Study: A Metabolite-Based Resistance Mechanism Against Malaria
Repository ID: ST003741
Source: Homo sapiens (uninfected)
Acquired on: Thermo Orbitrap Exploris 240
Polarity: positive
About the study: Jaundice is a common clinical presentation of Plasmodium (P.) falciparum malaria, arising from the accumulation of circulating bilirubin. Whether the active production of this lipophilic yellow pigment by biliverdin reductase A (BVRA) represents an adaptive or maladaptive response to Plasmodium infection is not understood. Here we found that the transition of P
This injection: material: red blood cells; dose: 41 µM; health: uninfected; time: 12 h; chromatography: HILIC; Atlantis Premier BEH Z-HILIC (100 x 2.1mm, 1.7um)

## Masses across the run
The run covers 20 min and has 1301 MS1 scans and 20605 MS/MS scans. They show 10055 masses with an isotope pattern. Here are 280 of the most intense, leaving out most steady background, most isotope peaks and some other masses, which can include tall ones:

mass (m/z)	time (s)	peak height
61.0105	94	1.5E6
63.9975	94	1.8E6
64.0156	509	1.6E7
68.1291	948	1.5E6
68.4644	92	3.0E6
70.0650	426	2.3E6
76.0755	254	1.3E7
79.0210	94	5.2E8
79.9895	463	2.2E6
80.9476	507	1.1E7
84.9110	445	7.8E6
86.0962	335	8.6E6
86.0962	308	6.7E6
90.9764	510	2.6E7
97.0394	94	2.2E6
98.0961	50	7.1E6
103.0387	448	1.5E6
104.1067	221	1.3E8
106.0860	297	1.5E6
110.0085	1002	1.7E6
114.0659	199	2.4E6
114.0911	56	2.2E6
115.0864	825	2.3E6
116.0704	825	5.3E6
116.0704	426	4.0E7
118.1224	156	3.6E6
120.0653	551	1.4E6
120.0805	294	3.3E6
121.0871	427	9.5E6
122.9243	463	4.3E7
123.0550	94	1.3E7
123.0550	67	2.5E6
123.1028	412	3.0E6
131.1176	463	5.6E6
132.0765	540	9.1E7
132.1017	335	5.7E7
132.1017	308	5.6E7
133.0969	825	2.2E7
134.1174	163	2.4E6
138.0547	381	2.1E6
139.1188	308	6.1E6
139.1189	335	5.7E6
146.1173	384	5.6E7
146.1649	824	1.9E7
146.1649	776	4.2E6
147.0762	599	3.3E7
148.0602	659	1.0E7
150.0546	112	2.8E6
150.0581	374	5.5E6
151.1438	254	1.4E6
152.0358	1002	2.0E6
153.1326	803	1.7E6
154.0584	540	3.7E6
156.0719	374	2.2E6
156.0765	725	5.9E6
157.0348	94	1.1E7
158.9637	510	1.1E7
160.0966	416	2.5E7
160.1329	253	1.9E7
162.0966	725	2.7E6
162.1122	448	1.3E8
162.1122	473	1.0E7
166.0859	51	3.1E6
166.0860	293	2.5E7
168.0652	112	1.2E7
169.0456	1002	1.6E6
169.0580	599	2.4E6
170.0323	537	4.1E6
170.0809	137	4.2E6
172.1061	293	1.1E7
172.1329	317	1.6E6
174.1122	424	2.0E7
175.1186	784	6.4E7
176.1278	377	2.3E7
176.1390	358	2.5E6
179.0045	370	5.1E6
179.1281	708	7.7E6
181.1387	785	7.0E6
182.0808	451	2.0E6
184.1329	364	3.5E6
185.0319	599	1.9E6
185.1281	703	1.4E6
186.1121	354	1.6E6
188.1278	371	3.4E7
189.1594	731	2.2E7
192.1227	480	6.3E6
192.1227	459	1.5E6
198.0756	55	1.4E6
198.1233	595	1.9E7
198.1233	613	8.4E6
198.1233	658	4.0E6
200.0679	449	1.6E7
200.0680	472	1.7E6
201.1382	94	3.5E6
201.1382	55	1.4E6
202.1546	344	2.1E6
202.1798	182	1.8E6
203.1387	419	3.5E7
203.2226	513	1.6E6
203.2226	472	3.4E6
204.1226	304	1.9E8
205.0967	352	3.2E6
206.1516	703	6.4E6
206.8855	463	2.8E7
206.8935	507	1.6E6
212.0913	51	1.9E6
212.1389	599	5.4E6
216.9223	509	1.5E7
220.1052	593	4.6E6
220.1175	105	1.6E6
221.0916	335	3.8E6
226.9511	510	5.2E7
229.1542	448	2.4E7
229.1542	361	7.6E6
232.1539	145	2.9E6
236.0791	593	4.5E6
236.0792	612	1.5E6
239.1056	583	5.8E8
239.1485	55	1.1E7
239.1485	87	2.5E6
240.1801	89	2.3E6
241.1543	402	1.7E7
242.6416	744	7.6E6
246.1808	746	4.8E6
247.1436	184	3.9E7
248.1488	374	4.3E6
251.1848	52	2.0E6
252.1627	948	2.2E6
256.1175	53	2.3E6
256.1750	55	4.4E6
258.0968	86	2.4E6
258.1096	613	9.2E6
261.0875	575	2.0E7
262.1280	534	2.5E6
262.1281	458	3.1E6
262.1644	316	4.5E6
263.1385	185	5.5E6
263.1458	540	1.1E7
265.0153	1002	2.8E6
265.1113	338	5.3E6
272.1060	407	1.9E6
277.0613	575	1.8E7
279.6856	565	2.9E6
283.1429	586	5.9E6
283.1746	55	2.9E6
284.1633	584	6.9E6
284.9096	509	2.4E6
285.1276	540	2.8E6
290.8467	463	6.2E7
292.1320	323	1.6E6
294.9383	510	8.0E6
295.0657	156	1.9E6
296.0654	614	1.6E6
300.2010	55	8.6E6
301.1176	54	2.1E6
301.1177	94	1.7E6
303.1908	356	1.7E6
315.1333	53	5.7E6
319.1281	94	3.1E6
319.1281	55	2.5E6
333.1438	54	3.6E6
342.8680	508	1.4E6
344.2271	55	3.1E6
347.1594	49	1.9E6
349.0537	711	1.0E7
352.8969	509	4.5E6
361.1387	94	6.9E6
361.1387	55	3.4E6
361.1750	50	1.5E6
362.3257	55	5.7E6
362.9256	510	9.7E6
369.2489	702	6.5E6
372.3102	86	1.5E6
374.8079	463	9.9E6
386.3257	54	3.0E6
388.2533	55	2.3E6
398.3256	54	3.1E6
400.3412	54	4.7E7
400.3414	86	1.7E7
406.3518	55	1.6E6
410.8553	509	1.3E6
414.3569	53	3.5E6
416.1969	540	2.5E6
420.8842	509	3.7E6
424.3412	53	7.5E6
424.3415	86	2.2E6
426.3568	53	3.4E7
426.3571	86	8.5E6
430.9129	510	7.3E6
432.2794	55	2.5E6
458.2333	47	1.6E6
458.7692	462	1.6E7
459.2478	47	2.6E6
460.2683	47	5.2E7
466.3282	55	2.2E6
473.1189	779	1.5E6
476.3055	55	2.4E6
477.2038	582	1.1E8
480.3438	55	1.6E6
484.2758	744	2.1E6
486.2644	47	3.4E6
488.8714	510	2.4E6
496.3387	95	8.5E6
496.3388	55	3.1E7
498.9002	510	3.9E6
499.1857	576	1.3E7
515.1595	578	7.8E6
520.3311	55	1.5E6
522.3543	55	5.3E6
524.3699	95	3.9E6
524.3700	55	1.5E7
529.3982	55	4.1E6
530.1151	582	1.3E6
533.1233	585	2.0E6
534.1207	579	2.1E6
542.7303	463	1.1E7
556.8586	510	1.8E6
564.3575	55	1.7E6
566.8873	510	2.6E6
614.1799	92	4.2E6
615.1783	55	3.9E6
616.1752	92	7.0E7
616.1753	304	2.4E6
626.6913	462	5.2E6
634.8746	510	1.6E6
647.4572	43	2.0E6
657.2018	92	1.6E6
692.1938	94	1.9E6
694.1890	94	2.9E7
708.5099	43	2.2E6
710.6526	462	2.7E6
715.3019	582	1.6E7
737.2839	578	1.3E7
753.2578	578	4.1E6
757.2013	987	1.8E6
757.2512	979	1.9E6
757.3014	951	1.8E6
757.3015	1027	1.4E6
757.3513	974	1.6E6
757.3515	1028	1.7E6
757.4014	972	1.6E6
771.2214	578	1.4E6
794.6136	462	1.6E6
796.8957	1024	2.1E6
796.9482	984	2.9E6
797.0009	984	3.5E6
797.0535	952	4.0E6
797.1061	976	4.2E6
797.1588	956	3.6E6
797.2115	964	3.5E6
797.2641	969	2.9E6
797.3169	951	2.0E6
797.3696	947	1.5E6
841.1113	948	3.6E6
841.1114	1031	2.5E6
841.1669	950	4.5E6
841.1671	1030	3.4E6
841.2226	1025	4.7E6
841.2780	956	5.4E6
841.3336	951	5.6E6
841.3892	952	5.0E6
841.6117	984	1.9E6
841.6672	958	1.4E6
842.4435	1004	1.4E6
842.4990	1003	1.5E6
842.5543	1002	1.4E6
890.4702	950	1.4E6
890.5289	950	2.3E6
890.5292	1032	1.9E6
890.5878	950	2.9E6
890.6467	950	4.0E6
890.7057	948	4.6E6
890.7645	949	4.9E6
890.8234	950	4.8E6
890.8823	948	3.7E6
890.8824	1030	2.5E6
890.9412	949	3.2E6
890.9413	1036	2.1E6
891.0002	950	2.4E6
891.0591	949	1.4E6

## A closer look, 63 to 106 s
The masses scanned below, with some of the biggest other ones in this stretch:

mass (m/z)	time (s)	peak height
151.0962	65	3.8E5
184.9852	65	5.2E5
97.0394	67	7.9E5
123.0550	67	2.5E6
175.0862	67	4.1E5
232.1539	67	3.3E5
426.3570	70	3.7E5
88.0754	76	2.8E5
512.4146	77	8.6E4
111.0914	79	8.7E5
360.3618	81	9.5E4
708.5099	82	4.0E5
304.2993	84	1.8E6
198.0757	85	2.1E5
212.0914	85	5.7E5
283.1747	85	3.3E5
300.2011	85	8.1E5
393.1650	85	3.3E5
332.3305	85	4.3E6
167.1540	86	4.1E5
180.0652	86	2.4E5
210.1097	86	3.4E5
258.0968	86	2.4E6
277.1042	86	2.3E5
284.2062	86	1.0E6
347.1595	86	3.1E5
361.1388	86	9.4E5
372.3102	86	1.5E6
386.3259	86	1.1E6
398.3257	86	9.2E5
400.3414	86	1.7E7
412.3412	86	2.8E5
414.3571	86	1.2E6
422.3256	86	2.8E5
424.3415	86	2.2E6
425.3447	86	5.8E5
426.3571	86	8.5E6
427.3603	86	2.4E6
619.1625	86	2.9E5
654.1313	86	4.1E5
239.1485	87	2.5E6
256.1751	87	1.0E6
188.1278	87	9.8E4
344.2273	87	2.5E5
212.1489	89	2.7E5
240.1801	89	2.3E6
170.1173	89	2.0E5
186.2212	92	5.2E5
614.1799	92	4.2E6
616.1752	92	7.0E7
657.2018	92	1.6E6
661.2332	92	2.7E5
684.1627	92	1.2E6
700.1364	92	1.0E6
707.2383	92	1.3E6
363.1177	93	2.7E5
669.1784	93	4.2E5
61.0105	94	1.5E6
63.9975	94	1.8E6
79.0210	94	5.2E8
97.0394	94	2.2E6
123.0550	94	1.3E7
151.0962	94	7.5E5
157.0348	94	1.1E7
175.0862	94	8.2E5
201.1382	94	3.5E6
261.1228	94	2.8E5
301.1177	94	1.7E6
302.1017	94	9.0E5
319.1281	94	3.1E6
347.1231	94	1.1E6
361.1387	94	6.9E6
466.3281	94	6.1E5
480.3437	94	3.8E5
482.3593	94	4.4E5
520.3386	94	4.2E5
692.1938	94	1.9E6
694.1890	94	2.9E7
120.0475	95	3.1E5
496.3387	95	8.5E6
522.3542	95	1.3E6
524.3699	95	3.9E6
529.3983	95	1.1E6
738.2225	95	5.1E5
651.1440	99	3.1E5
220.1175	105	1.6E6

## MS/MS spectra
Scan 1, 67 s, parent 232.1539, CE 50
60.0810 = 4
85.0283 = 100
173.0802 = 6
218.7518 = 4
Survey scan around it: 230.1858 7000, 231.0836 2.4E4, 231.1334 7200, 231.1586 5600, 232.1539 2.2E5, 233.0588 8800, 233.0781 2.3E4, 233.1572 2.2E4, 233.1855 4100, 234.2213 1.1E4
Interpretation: Ion formula C11H22NO4+; adduct and structure open. Estimated probability 1.00.
Peak formulas, by exact mass:
- 60.0810 C3H10N+ (loss of C8H12O4)
- 85.0283 C4H5O2+ (loss of C7H17NO2)
- 173.0802 C8H13O4+ (loss of C3H9N)

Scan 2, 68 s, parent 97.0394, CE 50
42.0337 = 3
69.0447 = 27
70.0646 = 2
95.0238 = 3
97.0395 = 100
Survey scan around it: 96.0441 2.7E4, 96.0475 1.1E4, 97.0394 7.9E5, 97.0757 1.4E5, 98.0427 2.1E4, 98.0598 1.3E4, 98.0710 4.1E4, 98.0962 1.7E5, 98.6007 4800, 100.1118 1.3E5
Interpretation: C4H5N2O+; most likely C4H4N2O as [M+H]+. No structure assigned. Estimated probability 0.98.
Candidates for C4H4N2O [M+H]+, with the chance of each:
- 1H-imidazole-5-carbaldehyde, O=Cc1cnc[nH]1: 0.49
- none of these: 0.51
Peak formulas, by exact mass:
- 42.0337 C2H4N+ (loss of C2HNO)
- 69.0447 C3H5N2+ (loss of CO)
- 97.0395 precursor

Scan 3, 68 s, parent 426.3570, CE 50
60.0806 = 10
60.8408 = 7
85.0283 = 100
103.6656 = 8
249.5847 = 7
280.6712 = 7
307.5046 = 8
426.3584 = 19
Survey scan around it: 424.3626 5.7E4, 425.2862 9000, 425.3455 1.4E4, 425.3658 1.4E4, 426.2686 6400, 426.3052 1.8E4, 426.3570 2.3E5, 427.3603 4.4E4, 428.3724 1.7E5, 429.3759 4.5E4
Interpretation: Ion formula C25H48NO4+; adduct and structure open. Estimated probability 0.97. Likely class: Fatty Acyls.
Peak formulas, by exact mass:
- 60.0806 C3H10N+
- 85.0283 C4H5O2+
- 426.3584 precursor

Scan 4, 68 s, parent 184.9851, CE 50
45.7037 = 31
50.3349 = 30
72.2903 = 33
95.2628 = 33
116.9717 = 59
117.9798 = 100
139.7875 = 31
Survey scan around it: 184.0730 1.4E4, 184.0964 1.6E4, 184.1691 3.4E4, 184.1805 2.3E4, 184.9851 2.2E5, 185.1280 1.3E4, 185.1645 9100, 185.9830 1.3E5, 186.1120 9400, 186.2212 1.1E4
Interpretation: Likely inorganic or metal-containing ion. A better scan would help confirm this. Estimated probability 0.78.

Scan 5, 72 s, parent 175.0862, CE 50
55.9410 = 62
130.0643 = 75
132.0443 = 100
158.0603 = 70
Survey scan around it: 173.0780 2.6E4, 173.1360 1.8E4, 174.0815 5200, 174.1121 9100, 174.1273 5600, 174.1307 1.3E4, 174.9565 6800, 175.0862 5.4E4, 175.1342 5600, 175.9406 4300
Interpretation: C10H11N2O+; most likely C10H10N2O as [M+H]+. No structure assigned. Estimated probability 0.91.
Candidates for C10H10N2O [M+H]+, with the chance of each:
- indole-3-acetamide, NC(=O)Cc1c[nH]c2ccccc12: 0.34
- none of these: 0.66
Peak formulas, by exact mass:
- 130.0643 C9H8N+ (loss of CH3NO)
- 132.0443 C8H6NO+ (loss of C2H5N)
- 158.0603 C10H8NO+ (loss of NH3)

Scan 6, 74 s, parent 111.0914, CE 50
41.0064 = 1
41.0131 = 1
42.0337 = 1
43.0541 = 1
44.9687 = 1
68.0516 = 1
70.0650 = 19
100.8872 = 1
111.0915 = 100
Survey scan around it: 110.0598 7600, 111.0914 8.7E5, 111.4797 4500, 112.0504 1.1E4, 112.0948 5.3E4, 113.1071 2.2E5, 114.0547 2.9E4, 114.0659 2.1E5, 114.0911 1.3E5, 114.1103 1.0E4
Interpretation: Ion formula C6H11N2+; adduct and structure open. Estimated probability 0.99.
Peak formulas, by exact mass:
- 42.0337 C2H4N+ (loss of C4H7N)
- 43.0541 C3H7+ (loss of C3H4N2)
- 70.0650 C4H8N+ (loss of C2H3N)
- 111.0915 precursor

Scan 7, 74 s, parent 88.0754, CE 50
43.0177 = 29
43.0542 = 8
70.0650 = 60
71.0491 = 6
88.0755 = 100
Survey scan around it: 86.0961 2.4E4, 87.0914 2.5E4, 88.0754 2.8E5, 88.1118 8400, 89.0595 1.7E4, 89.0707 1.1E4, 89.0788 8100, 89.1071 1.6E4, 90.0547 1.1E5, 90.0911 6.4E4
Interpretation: C4H10NO+; most likely C4H9NO as [M+H]+. No structure assigned. Estimated probability 0.93.
Peak formulas, by exact mass:
- 43.0177 C2H3O+ (loss of C2H7N)
- 43.0542 C3H7+ (loss of CH3NO)
- 70.0650 C4H8N+ (loss of H2O)
- 71.0491 C4H7O+ (loss of NH3)
- 88.0755 precursor

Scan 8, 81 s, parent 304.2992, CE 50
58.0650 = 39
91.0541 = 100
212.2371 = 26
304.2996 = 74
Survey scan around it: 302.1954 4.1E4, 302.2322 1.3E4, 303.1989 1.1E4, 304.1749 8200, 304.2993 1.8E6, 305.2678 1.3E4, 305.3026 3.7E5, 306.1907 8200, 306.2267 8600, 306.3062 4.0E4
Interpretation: Benzododecinium, CCCCCCCCCCCC[N+](C)(C)Cc1ccccc1 or a close isomer (C21H38N, [M]+). Estimated probability 0.97.
Peak formulas, by exact mass:
- 58.0650 C3H8N+
- 91.0541 C7H7+
- 212.2371 C14H30N+ (loss of C7H8)
- 304.2996 precursor

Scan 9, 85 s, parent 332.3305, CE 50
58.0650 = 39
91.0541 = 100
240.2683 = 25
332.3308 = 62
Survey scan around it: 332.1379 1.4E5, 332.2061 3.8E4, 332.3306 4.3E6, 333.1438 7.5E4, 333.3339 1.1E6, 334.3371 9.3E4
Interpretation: Benzyl-dimethyl-tetradecylammonium, CCCCCCCCCCCCCC[N+](C)(C)Cc1ccccc1 or a close isomer (C23H42N, [M]+). Estimated probability 0.97. Likely class: Benzene and substituted derivatives.
Peak formulas, by exact mass:
- 58.0650 C3H8N+
- 91.0541 C7H7+
- 240.2683 C16H34N+ (loss of C7H8)
- 332.3308 precursor

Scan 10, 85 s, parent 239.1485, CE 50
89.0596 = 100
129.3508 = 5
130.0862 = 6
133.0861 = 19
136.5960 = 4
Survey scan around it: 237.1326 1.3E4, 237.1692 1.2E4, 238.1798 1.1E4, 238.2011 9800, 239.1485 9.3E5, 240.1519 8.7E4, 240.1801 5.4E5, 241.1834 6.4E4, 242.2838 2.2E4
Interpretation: [M+H]+ of C10H22O6; best candidate, uncertain: pentaethylene glycol, OCCOCCOCCOCCOCCO. Estimated probability 0.52.
Candidates for C10H22O6 [M+H]+, with the chance of each:
- pentaethylene glycol, OCCOCCOCCOCCOCCO: 0.52
- none of these: 0.48
Peak formulas, by exact mass:
- 89.0596 C4H9O2+ (loss of C6H14O4)
- 133.0861 C6H13O3+ (loss of C4H10O3)

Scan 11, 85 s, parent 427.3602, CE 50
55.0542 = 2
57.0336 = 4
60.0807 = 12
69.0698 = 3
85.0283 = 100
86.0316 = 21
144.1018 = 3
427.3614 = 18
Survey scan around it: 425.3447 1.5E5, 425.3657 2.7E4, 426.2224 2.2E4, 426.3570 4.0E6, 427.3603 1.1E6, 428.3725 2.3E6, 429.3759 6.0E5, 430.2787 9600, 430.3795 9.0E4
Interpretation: Ion formula C25H48NO4+; adduct and structure open. What was isolated is the M+1 isotope of that ion. Estimated probability 0.97.

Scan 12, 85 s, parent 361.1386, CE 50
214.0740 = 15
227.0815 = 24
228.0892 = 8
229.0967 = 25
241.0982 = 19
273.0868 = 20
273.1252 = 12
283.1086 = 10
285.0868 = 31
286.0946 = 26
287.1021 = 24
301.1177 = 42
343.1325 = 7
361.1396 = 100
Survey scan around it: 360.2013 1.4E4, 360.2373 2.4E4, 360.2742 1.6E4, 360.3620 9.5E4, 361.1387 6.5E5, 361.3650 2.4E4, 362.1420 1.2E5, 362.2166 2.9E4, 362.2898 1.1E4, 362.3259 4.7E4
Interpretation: C18H21N2O6+; most likely C18H20N2O6 as [M+H]+. No structure assigned. Estimated probability 0.87.
Peak formulas, by exact mass:
- 214.0740 C12H10N2O2+•
- 227.0815 C13H11N2O2+ (loss of C5H10O4)
- 228.0892 C13H12N2O2+•
- 229.0967 C13H13N2O2+ (loss of C5H8O4)
- 273.0868 C14H13N2O4+ (loss of C4H8O2)
- 285.0868 C15H13N2O4+ (loss of C3H8O2)
- 286.0946 C15H14N2O4+•
- 287.1021 C15H15N2O4+ (loss of C3H6O2)
- 301.1177 C16H17N2O4+ (loss of C2H4O2)
- 361.1396 precursor

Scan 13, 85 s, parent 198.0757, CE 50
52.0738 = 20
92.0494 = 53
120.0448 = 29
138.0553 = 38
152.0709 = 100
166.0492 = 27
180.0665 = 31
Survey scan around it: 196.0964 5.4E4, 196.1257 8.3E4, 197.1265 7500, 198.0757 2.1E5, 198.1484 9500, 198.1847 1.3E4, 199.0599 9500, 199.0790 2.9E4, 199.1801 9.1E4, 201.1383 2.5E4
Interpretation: C9H12NO4+; most likely C9H11NO4 as [M+H]+. No structure assigned. Estimated probability 0.89.
Peak formulas, by exact mass:
- 92.0494 C6H6N+ (loss of C3H6O4)
- 120.0448 C7H6NO+ (loss of C2H6O3)
- 138.0553 C7H8NO2+ (loss of C2H4O2)
- 152.0709 C8H10NO2+ (loss of CH2O2)
- 166.0492 C8H8NO3+ (loss of CH4O)

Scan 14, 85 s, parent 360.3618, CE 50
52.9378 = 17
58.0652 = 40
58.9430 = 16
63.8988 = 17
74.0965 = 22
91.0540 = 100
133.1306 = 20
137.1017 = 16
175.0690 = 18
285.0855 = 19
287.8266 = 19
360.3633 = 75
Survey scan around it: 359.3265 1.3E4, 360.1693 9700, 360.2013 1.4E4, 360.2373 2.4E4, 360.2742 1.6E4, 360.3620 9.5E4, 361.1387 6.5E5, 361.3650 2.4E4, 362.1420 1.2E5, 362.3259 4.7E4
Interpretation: Ion formula C25H46N+; adduct and structure open. Estimated probability 0.97.
Peak formulas, by exact mass:
- 58.0652 C3H8N+
- 74.0965 C4H12N+
- 91.0540 C7H7+
- 360.3633 precursor

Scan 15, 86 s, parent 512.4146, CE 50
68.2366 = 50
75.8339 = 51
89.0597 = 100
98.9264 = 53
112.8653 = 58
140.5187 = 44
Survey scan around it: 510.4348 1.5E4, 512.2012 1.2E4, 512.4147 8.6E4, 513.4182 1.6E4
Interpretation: Best ion formula, uncertain: C26H58NO8+. Much of the strong signal is not assigned to this ion.

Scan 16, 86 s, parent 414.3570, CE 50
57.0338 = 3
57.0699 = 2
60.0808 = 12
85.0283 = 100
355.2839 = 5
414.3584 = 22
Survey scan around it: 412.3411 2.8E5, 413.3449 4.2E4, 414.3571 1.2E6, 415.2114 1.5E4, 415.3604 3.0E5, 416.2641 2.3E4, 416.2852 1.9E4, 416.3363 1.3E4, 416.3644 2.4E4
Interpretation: CAR 17:0, C24H47NO4, [M+H]+; acylcarnitine by its class-specific fragments. The spectrum gives chain length, not branching or attachment site.
Peak formulas, by exact mass:
- 60.0808 C3H10N+
- 85.0283 C4H5O2+
- 355.2839 C21H39O4+ (loss of C3H9N)
- 414.3584 precursor

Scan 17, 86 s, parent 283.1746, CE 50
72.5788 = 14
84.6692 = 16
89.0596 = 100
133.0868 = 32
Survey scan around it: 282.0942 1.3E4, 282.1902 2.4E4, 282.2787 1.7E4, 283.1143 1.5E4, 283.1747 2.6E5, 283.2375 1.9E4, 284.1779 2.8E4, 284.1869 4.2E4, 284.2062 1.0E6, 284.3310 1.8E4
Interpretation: C12H26O7, seen as [M+H]+; assigned to Hexaethylene glycol, OCCOCCOCCOCCOCCOCCO. Estimated probability 0.94.
Candidates for C12H26O7 [M+H]+, with the chance of each:
- Hexaethylene glycol, OCCOCCOCCOCCOCCOCCO: 0.94
- none of these: 0.06
Peak formulas, by exact mass:
- 89.0596 C4H9O2+ (loss of C8H18O5)
- 133.0868 C6H13O3+ (loss of C6H14O4)

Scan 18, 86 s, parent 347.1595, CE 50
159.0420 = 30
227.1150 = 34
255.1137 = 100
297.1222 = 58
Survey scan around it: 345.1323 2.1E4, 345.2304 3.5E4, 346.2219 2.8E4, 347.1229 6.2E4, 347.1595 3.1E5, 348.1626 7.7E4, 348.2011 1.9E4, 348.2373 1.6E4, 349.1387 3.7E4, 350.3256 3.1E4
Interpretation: Best ion formula, uncertain: C18H23N2O5+.

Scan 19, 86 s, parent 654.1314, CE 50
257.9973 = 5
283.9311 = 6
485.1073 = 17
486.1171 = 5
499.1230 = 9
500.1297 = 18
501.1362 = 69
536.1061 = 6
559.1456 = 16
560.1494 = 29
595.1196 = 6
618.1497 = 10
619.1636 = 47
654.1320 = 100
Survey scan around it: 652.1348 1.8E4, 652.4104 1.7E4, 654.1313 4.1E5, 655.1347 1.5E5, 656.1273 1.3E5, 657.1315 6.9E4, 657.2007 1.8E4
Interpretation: Candidate ion formulas, none certain: C27H29ClN3O14+ 0.08.

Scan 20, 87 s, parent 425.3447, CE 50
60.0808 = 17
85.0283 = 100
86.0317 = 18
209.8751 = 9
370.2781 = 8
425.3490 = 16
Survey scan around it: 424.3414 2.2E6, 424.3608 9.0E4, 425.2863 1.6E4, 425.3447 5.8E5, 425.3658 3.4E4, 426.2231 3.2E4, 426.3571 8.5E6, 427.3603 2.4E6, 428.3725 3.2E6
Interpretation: Best ion formula, uncertain: C25H46NO4+. What was isolated is the M+1 isotope of that ion. Estimated probability 0.87.

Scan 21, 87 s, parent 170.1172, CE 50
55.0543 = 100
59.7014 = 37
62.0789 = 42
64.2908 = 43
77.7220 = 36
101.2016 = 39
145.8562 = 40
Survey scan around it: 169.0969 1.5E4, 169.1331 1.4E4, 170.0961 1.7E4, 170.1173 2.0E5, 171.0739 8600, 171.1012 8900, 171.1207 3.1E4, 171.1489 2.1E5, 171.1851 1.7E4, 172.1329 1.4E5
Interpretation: Ion formula C9H16NO2+; adduct and structure open. Much of the strong signal is not assigned to this ion.

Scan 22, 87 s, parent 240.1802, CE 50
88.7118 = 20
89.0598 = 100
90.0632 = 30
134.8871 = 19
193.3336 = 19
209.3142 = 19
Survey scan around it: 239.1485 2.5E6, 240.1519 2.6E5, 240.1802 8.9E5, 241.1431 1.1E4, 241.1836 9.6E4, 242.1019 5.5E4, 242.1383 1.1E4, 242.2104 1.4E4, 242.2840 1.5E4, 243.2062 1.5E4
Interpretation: Best ion formula, uncertain: C10H26NO5+. Much of the strong signal is not assigned to this ion.

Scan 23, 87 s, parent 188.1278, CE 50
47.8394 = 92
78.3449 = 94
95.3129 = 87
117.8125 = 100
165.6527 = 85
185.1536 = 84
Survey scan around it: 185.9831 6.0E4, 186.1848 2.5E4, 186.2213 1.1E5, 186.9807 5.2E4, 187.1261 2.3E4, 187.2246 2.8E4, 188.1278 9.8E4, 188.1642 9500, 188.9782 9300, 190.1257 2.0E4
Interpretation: Best ion formula, uncertain: C9H18NO3+. A better scan would help confirm this. Much of the strong signal is not assigned to this ion.

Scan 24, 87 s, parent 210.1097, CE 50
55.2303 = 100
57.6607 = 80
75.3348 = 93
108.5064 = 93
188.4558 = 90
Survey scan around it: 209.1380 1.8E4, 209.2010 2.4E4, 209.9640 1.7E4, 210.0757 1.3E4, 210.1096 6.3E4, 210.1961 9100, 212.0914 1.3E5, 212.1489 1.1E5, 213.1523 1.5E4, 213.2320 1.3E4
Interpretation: Best ion formula, uncertain: C9H17NNaO3+. Another ion of the same compound would help confirm this. Much of the strong signal is not assigned to this ion.

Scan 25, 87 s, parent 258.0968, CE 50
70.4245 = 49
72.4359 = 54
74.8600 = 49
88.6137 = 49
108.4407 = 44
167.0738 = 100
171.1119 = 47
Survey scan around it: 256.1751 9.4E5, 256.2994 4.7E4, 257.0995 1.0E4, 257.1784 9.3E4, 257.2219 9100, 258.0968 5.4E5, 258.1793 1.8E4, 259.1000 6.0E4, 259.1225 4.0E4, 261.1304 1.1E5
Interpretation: Ion formula C11H16NO6+; adduct and structure open. A better scan would help confirm this. Much of the strong signal is not assigned to this ion.

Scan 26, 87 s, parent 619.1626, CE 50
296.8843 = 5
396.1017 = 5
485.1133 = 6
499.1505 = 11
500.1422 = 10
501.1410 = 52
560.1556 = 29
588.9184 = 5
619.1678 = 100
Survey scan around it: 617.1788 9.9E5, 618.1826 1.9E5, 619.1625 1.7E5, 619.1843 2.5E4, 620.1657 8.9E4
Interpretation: Candidate ion formulas, none certain: C32H26F3N4O4S+ 0.15.

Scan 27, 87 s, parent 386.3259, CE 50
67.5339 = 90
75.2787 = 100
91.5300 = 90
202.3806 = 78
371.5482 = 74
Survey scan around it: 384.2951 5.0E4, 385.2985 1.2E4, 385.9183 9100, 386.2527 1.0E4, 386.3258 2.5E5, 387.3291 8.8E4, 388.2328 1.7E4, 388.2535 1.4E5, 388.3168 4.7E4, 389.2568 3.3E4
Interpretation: Best ion formula, uncertain: C22H44NO4+. A better scan would help confirm this. Much of the strong signal is not assigned to this ion.

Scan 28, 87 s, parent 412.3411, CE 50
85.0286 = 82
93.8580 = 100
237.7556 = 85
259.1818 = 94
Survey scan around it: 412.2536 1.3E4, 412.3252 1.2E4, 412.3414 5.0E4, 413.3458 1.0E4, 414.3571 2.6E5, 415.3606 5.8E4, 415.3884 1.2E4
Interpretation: Best ion formula, uncertain: C24H46NO4+. Much of the strong signal is not assigned to this ion.

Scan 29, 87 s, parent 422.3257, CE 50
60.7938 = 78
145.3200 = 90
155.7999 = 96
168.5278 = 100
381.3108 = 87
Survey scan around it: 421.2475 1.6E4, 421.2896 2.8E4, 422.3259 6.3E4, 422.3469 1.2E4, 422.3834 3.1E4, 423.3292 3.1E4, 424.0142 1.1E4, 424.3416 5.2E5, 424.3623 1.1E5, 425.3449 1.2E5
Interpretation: Best ion formula, uncertain: C25H44NO4+. Another ion of the same compound would help confirm this. Much of the strong signal is not assigned to this ion.

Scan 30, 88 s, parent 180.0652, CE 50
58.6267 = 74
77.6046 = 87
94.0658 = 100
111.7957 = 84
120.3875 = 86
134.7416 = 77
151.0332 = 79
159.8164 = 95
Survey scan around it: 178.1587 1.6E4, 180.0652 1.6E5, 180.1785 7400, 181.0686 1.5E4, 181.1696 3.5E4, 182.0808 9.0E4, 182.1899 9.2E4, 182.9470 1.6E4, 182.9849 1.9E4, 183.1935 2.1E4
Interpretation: C9H10NO3+; most likely C9H9NO3 as [M+H]+. No structure assigned. Much of the strong signal is not assigned to this ion.

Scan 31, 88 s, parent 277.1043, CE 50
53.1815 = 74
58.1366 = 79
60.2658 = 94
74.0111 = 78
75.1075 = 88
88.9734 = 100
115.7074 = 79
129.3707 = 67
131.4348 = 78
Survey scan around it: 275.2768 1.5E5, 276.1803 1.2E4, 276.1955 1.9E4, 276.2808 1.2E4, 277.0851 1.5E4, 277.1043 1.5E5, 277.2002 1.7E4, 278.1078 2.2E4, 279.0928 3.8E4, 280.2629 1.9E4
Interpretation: Ion formula C10H22KO6+; adduct and structure open. Another ion of the same compound would help confirm this. Much of the strong signal is not assigned to this ion.

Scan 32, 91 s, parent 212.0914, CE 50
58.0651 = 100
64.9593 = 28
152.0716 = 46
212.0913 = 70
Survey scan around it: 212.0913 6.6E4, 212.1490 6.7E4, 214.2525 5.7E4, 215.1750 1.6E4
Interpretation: Best ion formula, uncertain: C10H14NO4+. Estimated probability 0.51. The spectrum may be mixed.
Peak formulas, by exact mass:
- 58.0651 C3H8N+ (loss of C7H6O4)
- 212.0913 precursor

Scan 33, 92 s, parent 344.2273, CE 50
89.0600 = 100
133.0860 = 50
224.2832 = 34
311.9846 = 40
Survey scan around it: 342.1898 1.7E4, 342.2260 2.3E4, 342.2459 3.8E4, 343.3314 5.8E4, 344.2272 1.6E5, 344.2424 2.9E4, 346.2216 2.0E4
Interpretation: C14H30O8, seen as [M+NH4]+; assigned to heptaethylene glycol, OCCOCCOCCOCCOCCOCCOCCO. Estimated probability 0.97.
Candidates for C14H30O8 [M+NH4]+, with the chance of each:
- heptaethylene glycol, OCCOCCOCCOCCOCCOCCOCCO: 0.97
- none of these: 0.03
Peak formulas, by exact mass:
- 89.0600 C4H9O2+
- 133.0860 C6H13O3+

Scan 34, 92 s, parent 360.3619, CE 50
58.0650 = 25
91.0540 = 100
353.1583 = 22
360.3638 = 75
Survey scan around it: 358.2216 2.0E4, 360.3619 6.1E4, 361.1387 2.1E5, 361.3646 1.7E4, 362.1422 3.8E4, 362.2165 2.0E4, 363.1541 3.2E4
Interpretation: [M]+ of C25H46N; probably Cetalkonium, CCCCCCCCCCCCCCCC[N+](C)(C)Cc1ccccc1 or a near isomer. Estimated probability 0.84. Likely class: Benzene and substituted derivatives.
Candidates, with the chance of each:
- Cetalkonium, CCCCCCCCCCCCCCCC[N+](C)(C)Cc1ccccc1 as [M]+: 0.49
- N-benzyloctadecan-1-amine, CCCCCCCCCCCCCCCCCCNCc1ccccc1 as [M+H]+: 0.04
- none of these: 0.47
Peak formulas, by exact mass:
- 58.0650 C3H8N+
- 91.0540 C7H7+
- 360.3638 precursor

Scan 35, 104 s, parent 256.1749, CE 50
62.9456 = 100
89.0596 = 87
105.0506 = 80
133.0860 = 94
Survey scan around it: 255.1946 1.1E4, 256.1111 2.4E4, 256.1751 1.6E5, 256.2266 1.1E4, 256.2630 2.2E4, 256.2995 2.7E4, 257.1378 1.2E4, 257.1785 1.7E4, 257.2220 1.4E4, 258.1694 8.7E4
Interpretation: Ion formula C10H26NO6+; adduct and structure open. Another ion of the same compound would help confirm this. Estimated probability 0.96.
Peak formulas, by exact mass:
- 89.0596 C4H9O2+
- 133.0860 C6H13O3+

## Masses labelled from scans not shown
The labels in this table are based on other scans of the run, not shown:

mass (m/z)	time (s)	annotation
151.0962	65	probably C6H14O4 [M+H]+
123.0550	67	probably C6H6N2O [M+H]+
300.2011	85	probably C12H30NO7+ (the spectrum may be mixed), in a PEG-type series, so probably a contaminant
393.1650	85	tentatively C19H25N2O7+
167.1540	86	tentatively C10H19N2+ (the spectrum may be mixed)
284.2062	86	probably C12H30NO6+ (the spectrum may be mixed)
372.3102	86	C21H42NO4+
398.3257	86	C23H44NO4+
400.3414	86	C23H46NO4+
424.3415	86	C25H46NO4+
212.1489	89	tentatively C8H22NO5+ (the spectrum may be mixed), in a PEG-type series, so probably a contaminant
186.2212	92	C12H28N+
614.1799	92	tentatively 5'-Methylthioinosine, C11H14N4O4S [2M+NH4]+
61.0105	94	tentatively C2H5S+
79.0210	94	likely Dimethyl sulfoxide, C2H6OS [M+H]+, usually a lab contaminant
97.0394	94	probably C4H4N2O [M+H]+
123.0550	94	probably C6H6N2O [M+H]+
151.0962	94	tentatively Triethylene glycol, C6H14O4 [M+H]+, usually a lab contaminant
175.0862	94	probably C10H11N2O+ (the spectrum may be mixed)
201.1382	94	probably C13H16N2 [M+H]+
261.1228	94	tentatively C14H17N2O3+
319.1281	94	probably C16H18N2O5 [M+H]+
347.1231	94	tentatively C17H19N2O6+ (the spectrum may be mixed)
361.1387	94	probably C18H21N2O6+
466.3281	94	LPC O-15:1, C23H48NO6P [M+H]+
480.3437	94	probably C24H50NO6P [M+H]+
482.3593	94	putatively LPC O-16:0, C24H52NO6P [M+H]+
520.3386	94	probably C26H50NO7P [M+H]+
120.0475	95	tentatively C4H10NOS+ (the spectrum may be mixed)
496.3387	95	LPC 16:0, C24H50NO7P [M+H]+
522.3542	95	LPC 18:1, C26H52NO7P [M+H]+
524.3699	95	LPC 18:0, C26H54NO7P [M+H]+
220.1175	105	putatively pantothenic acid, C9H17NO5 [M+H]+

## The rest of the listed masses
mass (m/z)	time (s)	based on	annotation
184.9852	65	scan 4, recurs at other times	probably an inorganic or metal-containing ion (perhaps background, or a peak's tail)
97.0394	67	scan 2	probably C4H4N2O [M+H]+
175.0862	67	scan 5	probably C10H10N2O [M+H]+
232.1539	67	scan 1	C11H22NO4+
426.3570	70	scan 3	C25H48NO4+
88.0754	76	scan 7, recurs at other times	probably C4H9NO [M+H]+ (perhaps background, or a peak's tail)
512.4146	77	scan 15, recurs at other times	tentatively C26H58NO8+ (the spectrum may be mixed) (perhaps background, or a peak's tail)
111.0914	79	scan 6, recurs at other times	C6H11N2+ (perhaps background, or a peak's tail)
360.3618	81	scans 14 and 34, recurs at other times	likely Cetalkonium or an isomer, C25H46N [M]+, usually a lab contaminant (perhaps background, or a peak's tail)
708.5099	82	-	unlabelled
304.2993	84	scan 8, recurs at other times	Benzododecinium or an isomer, C21H38N [M]+, usually a lab contaminant (perhaps background, or a peak's tail)
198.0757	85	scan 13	probably C9H11NO4 [M+H]+
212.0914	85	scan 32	tentatively C10H14NO4+ (the spectrum may be mixed)
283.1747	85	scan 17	Hexaethylene glycol, C12H26O7 [M+H]+, usually a lab contaminant
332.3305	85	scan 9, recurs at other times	Benzyl-dimethyl-tetradecylammonium or an isomer, C23H42N [M]+, usually a lab contaminant (perhaps background, or a peak's tail)
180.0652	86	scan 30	probably C9H9NO3 [M+H]+ (the spectrum may be mixed)
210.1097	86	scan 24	tentatively C9H17NNaO3+ (the spectrum may be mixed)
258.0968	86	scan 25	probably C11H16NO6+ (the spectrum may be mixed)
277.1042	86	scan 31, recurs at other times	probably C10H22KO6+ (the spectrum may be mixed) (perhaps background, or a peak's tail)
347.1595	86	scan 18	tentatively C18H23N2O5+
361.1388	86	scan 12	probably C18H20N2O6 [M+H]+
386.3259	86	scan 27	tentatively C22H44NO4+ (the spectrum may be mixed)
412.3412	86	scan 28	tentatively C24H46NO4+ (the spectrum may be mixed)
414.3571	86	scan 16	CAR 17:0, C24H47NO4 [M+H]+
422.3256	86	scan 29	tentatively C25H44NO4+ (the spectrum may be mixed)
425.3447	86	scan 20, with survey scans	probably an isotope peak of 424.3415
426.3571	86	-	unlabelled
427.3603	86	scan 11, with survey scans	probably an isotope peak of 426.3571
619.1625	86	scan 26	unlabelled
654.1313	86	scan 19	unlabelled
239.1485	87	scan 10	tentatively pentaethylene glycol, C10H22O6 [M+H]+, usually a lab contaminant
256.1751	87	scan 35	probably C10H26NO6+, in a PEG-type series, so probably a contaminant
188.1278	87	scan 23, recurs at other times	tentatively C9H18NO3+ (the spectrum may be mixed) (perhaps background, or a peak's tail)
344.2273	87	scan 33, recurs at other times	heptaethylene glycol, C14H30O8 [M+NH4]+, usually a lab contaminant (perhaps background, or a peak's tail)
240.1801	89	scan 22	tentatively C10H26NO5+ (the spectrum may be mixed)
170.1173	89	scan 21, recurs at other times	probably C9H16NO2+ (the spectrum may be mixed) (perhaps background, or a peak's tail)
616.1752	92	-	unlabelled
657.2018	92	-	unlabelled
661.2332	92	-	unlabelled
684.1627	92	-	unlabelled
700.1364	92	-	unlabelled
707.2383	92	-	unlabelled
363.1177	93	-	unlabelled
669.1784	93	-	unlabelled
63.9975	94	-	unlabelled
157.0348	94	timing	probably [2M+H]+ of the molecule that gives 79.0210 (likely Dimethyl sulfoxide), usually a lab contaminant
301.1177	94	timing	probably [M+H-H2O]+ of the molecule that gives 319.1281 (C16H18N2O5)
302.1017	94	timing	probably [M+H-NH3]+ of the molecule that gives 319.1281 (C16H18N2O5)
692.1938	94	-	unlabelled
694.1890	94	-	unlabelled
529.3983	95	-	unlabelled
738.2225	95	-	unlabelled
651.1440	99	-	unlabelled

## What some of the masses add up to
- At 94 s, 2 masses probably come from one molecule, likely Dimethyl sulfoxide (C2H6OS), usually a lab contaminant: 79.0210 [M+H]+ and 157.0348 [2M+H]+.
- At 94 s, 3 masses probably come from one molecule, C16H18N2O5: 319.1281 [M+H]+, 301.1177 [M+H-H2O]+ and 302.1017 [M+H-NH3]+.